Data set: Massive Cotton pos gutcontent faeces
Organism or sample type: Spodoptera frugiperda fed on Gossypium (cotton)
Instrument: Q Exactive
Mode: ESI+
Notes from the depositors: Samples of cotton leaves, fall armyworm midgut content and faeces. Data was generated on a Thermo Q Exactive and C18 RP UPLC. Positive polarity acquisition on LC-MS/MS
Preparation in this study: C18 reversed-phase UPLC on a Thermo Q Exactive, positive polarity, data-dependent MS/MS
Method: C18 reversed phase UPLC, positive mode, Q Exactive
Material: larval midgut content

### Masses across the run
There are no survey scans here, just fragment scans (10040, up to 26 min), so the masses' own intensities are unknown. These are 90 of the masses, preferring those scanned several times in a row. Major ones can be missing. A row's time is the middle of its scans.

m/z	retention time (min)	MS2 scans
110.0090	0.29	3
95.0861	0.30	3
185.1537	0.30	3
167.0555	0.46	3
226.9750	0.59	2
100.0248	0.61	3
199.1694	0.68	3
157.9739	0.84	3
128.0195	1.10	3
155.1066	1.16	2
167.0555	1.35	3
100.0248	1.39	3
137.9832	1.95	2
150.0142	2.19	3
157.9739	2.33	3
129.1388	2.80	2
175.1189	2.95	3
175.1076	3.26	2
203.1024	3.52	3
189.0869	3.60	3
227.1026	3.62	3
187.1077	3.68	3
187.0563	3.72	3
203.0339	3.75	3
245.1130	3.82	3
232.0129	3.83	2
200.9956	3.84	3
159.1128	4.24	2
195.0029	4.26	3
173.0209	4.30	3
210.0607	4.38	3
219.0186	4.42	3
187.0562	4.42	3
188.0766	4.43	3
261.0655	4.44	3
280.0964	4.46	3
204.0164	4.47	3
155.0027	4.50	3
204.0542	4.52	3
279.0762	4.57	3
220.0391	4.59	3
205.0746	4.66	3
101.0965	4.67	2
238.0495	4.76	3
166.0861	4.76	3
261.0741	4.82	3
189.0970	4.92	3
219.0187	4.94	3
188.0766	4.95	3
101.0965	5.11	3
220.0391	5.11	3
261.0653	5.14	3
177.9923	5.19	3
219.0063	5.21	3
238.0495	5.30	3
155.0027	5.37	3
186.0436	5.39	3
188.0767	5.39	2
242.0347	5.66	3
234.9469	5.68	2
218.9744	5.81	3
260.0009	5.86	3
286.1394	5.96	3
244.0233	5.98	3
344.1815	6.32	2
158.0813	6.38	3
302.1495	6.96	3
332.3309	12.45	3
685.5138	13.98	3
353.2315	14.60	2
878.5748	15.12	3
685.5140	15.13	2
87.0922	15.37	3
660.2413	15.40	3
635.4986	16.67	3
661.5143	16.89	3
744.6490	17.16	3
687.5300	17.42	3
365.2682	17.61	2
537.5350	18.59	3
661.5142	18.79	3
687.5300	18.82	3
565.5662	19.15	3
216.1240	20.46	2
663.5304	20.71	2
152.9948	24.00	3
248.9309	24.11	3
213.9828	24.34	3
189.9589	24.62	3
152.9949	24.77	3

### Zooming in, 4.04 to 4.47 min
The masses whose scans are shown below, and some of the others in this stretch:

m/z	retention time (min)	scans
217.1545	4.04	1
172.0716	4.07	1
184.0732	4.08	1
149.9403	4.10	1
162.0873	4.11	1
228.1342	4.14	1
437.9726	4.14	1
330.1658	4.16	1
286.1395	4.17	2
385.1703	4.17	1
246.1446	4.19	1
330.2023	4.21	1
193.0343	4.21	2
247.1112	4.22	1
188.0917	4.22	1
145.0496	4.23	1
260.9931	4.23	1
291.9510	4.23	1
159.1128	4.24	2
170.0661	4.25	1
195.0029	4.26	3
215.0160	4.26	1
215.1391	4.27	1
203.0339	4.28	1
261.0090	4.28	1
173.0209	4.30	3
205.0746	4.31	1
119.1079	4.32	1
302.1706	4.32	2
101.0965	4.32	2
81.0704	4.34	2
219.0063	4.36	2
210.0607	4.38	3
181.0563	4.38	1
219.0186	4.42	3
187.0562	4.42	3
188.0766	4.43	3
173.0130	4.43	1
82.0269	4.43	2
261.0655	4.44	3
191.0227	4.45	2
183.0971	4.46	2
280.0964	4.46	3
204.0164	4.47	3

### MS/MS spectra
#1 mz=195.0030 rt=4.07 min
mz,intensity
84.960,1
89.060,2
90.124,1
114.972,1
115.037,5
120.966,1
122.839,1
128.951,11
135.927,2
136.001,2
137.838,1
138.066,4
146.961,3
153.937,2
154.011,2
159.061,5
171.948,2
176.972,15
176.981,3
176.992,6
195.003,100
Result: Composition C3H9NaO6P+; not identified further.

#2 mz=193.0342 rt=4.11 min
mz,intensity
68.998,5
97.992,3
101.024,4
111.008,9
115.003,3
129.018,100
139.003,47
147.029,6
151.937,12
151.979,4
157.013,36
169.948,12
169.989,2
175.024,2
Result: Putatively Citric acid (C6H8O7, [M+H]+): C(=O)(O)CC(O)(CC(=O)O)C(=O)O. Compound class: Organic acids and derivatives > Carboxylic acids and derivatives.
Peaks: 157.013 C6H5O5+ (2 H2O lost) | 147.029 C5H7O5+ (CH2O2 lost) | 129.018 C5H5O4+ (CH2O2 + H2O lost) | 115.003 C4H3O4+ (C2H6O3 lost) | 111.008 C5H3O3+ | 68.998 C3HO2+

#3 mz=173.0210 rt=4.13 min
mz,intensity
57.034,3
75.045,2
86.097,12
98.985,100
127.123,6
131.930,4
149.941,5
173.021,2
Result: Not annotated.

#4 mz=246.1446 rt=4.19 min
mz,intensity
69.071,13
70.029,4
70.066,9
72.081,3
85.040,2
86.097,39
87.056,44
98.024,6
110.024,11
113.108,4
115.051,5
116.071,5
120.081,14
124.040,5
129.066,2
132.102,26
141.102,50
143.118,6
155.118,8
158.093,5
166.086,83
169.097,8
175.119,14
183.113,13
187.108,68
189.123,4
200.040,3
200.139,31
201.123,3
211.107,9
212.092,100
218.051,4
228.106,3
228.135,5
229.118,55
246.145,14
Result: Ion C10H20N3O4+, likely [M+H]+ of C10H19N3O4; structure open. (p = 0.97). Class: Carboxylic acids and derivatives.
Ranked candidates for C10H19N3O4 [M+H]+: Asparaginyl-Isoleucine, CCC(C)C(NC(=O)C(N)CC(N)=O)C(=O)O (0.18) | Asn-Leu, CC(C)CC(NC(=O)C(N)CC(N)=O)C(=O)O (0.04) | not listed (0.78)
Peaks: 246.145 precursor | 229.118 C10H17N2O4+ (NH3 lost) | 228.135 C10H18N3O3+ (H2O lost) | 211.107 C10H15N2O3+ (H2O + NH3 lost) | 200.139 C9H18N3O2+ (CH2O2 lost) | 187.108 C8H15N2O3+ (C2H5NO lost) | 183.113 C9H15N2O2+ (CH5NO2 lost) | 169.097 C8H13N2O2+ (C2H7NO2 lost) | 166.086 C9H12NO2+ | 158.093 C6H12N3O2+ (C4H8O2 lost) | 155.118 C8H15N2O+ (C2H5NO3 lost) | 143.118 C7H15N2O+ | 141.102 C7H13N2O+ | 132.102 C6H14NO2+ | 124.040 C6H6NO2+ | 120.081 C8H10N+ | 116.071 C5H10NO2+ | 115.051 C4H7N2O2+ | 110.024 C5H4NO2+ | 98.024 C4H4NO2+ | 87.056 C3H7N2O+ | 86.097 C5H12N+ | 70.066 C4H8N+ | 69.071 C5H9+

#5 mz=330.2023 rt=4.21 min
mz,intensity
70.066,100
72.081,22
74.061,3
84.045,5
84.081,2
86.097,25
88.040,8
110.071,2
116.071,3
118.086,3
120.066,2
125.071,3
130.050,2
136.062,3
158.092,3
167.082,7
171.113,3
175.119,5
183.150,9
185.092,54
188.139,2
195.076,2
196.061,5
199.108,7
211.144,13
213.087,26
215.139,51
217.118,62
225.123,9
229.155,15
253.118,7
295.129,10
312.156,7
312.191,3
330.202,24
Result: [M+H]+ of C15H27N3O5; a weak lead is Ile-Pro-Thr, CCC(C)C(N)C(=O)N1CCCC1C(=O)NC(C(=O)O)C(C)O or something close to it. (p = 0.50).
Peaks: 330.202 precursor | 253.118 C12H17N2O4+ | 229.155 C11H21N2O3+ | 225.123 C11H17N2O3+ | 217.118 C9H17N2O4+ | 215.139 C10H19N2O3+ | 213.087 C9H13N2O4+ | 211.144 C11H19N2O2+ | 199.108 C9H15N2O3+ | 185.092 C8H13N2O3+ | 183.150 C10H19N2O+ | 167.082 C8H11N2O2+ | 88.040 C3H6NO2+ | 86.097 C5H12N+ | 84.045 C4H6NO+ | 72.081 C4H10N+ | 70.066 C4H8N+

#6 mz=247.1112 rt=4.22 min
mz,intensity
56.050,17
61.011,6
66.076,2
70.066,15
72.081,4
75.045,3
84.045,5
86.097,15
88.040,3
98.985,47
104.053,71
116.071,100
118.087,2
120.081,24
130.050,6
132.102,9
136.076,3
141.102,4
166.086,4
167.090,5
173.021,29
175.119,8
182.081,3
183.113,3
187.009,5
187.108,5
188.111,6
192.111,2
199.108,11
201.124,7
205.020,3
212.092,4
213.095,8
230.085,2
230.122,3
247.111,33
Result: [M+H]+ of C10H18N2O3S; probably Methionylproline, CSCCC(N)C(=O)N1CCCC1C(=O)O or a near isomer. (p = 0.74). Class: Carboxylic acids and derivatives.
Peaks: 247.111 precursor | 201.124 C9H17N2O3+ (CH2S lost) | 199.108 C9H15N2O3+ (CH4S lost) | 188.111 C9H18NOS+ (CHNO2 lost) | 187.108 C8H15N2O3+ (C2H4S lost) | 141.102 C7H13N2O+ | 132.102 C6H14NO2+ | 130.050 C5H8NO3+ | 120.081 C8H10N+ | 116.071 C5H10NO2+ | 104.053 C4H10NS+ | 86.097 C5H12N+ | 84.045 C4H6NO+ | 70.066 C4H8N+ | 61.011 C2H5S+ | 56.050 C3H6N+

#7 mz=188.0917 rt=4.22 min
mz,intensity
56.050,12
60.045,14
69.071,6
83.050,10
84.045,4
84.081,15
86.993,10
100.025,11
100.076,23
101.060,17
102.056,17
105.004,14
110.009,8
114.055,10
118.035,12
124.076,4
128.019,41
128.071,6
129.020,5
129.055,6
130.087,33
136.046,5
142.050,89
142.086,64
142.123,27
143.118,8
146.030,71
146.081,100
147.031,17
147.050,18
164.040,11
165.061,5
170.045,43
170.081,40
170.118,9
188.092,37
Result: Ion C8H14NO4+, likely [M+H]+ of C8H13NO4; structure open. (p = 0.77).
Peaks: 188.092 precursor | 170.081 C8H12NO3+ (H2O lost) | 146.081 C6H12NO3+ (C2H2O lost) | 142.086 C7H12NO2+ (CH2O2 lost) | 142.050 C6H8NO3+ (C2H6O lost) | 130.087 C6H12NO2+ (C2H2O2 lost) | 129.055 C6H9O3+ (C2H5NO lost) | 128.071 C6H10NO2+ (C2H4O2 lost) | 124.076 C7H10NO+ (CH2O2 + H2O lost) | 114.055 C5H8NO2+ (C3H6O2 lost) | 102.056 C4H8NO2+ (C4H6O2 lost) | 101.060 C5H9O2+ (C3H5NO2 lost) | 100.076 C5H10NO+ (C3H4O3 lost) | 84.081 C5H10N+ | 84.045 C4H6NO+ | 83.050 C5H7O+ | 69.071 C5H9+ | 60.045 C2H6NO+ | 56.050 C3H6N+

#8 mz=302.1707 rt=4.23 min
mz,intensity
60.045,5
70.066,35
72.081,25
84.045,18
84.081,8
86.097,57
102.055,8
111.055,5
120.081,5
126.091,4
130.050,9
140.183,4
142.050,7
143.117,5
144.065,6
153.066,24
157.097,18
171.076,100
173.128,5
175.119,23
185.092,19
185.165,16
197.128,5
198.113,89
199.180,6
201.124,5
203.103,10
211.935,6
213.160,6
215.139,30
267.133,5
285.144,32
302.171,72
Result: Ion C13H24N3O5+, likely [M+H]+ of C13H23N3O5; structure open. (p = 0.94).
Peaks: 302.171 precursor | 285.144 C13H21N2O5+ (NH3 lost) | 215.139 C10H19N2O3+ (C3H5NO2 lost) | 213.160 C11H21N2O2+ (C2H3NO3 lost) | 203.103 C8H15N2O4+ (C5H9NO lost) | 201.124 C9H17N2O3+ | 199.180 C11H23N2O+ | 198.113 C10H16NO3+ | 197.128 C10H17N2O2+ | 185.165 C10H21N2O+ | 185.092 C8H13N2O3+ | 173.128 C8H17N2O2+ | 171.076 C7H11N2O3+ | 157.097 C7H13N2O2+ | 153.066 C7H9N2O2+ | 144.065 C6H10NO3+ | 143.117 C7H15N2O+ | 142.050 C6H8NO3+ | 130.050 C5H8NO3+ | 126.091 C7H12NO+ | 120.081 C8H10N+ | 111.055 C5H7N2O+ | 102.055 C4H8NO2+ | 86.097 C5H12N+ | 84.081 C5H10N+ | 84.045 C4H6NO+ | 72.081 C4H10N+ | 70.066 C4H8N+ | 60.045 C2H6NO+

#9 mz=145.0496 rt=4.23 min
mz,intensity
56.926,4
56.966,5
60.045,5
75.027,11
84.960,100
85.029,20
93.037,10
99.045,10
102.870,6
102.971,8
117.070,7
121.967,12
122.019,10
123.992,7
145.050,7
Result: Best ion formula, uncertain: C6H9O4+. Much of the strong signal is not assigned to this ion.

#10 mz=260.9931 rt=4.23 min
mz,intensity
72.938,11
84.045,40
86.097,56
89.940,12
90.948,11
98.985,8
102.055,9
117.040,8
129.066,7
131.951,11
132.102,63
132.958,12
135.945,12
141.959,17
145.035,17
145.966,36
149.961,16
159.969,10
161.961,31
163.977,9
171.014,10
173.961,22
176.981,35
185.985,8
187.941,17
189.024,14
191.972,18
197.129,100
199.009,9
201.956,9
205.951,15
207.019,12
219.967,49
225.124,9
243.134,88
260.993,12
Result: Reads as iron adduct ion (FeC7H11NO6+). (p = 0.66)

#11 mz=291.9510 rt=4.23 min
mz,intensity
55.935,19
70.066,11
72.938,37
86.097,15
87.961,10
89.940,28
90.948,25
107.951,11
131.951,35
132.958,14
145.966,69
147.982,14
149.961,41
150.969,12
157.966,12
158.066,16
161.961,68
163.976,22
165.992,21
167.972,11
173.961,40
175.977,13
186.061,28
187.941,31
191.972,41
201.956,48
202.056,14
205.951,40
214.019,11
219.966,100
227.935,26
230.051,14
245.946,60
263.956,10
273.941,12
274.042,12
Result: Reads as inorganic or metal-containing ion. (p = 0.80)

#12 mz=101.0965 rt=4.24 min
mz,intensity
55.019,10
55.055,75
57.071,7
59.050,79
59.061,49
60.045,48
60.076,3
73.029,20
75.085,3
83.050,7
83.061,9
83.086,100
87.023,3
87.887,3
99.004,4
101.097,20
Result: Ion C6H13O+, likely [M+H]+ of C6H12O; structure open. (p = 0.89).
Ranked candidates for C6H12O [M+H]+: Ethyl isopropyl ketone, CCC(=O)C(C)C (0.12) | Methyl isobutyl ketone, CC(=O)CC(C)C (0.03) | not listed (0.85)
Peaks: 101.097 precursor | 83.086 C6H11+ (H2O lost) | 59.050 C3H7O+ (C3H6 lost) | 57.071 C4H9+ (C2H4O lost) | 55.055 C4H7+ (C2H6O lost)

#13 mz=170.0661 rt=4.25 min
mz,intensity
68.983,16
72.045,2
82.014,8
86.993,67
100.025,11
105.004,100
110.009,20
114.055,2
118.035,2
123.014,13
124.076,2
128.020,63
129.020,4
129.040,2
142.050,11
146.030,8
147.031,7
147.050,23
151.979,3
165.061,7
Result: Reads as magnesium adduct ion (MgC6H12NO3+). (p = 0.86)

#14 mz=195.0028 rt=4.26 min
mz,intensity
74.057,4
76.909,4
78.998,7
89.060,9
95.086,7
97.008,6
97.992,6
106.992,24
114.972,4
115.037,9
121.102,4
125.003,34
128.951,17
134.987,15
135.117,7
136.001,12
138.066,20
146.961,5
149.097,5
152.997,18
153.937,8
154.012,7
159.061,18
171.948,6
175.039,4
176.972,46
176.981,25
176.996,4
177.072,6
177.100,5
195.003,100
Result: Composition C3H9NaO6P+; not identified further. A better scan would help confirm this. Much of the strong signal is not assigned to this ion.

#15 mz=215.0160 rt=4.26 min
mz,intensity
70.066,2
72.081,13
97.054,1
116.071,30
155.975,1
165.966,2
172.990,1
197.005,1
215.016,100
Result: Comes out with scan 2, and the two masses fit one molecule, C6H8O7, as [M+H]+ there and [M+Na]+ here. So this ion is probably C6H8NaO7+.

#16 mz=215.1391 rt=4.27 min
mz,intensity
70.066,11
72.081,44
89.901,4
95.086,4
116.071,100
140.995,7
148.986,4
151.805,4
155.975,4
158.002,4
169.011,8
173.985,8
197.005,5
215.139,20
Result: [M+H]+ of C10H18N2O3; a weak lead is Valylproline, CC(C)C(N)C(=O)N1CCCC1C(=O)O or something close to it. (p = 0.53). Class: Carboxylic acids and derivatives.
Ranked candidates for C10H18N2O3 [M+H]+: Valylproline, CC(C)C(N)C(=O)N1CCCC1C(=O)O (0.44) | not listed (0.56)
Peaks: 215.139 precursor | 116.071 C5H10NO2+ (C5H9NO lost) | 72.081 C4H10N+ | 70.066 C4H8N+

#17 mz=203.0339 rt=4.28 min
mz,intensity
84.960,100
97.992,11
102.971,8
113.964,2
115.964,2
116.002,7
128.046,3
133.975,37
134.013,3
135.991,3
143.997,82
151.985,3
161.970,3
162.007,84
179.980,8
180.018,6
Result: Reads as calcium adduct ion (CaC5H11N2O4+). (p = 0.66)

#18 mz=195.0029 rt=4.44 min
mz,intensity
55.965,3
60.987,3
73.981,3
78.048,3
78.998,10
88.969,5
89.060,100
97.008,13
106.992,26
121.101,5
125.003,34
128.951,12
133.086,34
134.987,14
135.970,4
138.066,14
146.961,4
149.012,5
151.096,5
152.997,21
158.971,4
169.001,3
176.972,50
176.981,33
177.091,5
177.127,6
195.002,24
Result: Unassigned.

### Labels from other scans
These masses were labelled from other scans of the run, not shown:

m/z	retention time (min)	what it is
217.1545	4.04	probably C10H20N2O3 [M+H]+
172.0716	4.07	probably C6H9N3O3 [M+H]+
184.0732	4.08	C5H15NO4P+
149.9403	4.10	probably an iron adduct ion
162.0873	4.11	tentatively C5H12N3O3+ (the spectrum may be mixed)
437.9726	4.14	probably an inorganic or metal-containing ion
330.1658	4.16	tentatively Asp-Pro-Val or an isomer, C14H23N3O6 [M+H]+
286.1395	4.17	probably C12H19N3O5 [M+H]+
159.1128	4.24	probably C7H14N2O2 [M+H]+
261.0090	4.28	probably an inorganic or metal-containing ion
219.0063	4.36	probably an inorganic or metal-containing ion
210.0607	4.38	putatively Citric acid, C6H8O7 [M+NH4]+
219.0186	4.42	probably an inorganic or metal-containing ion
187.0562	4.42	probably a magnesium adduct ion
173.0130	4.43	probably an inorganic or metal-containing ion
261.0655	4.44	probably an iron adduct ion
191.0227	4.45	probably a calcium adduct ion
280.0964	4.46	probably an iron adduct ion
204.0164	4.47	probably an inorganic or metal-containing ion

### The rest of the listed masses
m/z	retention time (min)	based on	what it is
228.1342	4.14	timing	probably [M+H-H2O]+ of the molecule that gives 246.1446 (C10H19N3O4)
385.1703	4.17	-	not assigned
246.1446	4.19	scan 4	probably C10H19N3O4 [M+H]+
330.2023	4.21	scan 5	tentatively Ile-Pro-Thr or an isomer, C15H27N3O5 [M+H]+
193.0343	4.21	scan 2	putatively Citric acid, C6H8O7 [M+H]+
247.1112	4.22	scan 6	likely Methionylproline or an isomer, C10H18N2O3S [M+H]+
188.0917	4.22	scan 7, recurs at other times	probably C8H13NO4 [M+H]+ (perhaps background, or a peak's tail)
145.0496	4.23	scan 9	tentatively C6H9O4+ (the spectrum may be mixed)
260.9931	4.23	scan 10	probably an iron adduct ion
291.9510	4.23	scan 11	probably an inorganic or metal-containing ion
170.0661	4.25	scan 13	probably a magnesium adduct ion
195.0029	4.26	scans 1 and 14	probably C3H9NaO6P+
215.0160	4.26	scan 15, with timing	probably [M+Na]+ of the molecule that gives 193.0343 (putatively Citric acid)
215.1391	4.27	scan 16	tentatively Valylproline or an isomer, C10H18N2O3 [M+H]+
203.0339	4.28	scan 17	probably a calcium adduct ion
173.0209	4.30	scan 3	not assigned
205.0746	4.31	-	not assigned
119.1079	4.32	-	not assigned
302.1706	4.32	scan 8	probably C13H23N3O5 [M+H]+
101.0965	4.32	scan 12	probably C6H12O [M+H]+
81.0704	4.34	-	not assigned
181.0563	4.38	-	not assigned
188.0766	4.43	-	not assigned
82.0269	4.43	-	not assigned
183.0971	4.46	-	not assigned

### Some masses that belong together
- At 4.19 min, 2 masses probably come from one molecule, C10H19N3O4: 246.1446 [M+H]+ and 228.1342 [M+H-H2O]+.
- At 4.21 min, 2 masses probably come from one molecule, putatively Citric acid (C6H8O7): 193.0343 [M+H]+ and 215.0160 [M+Na]+.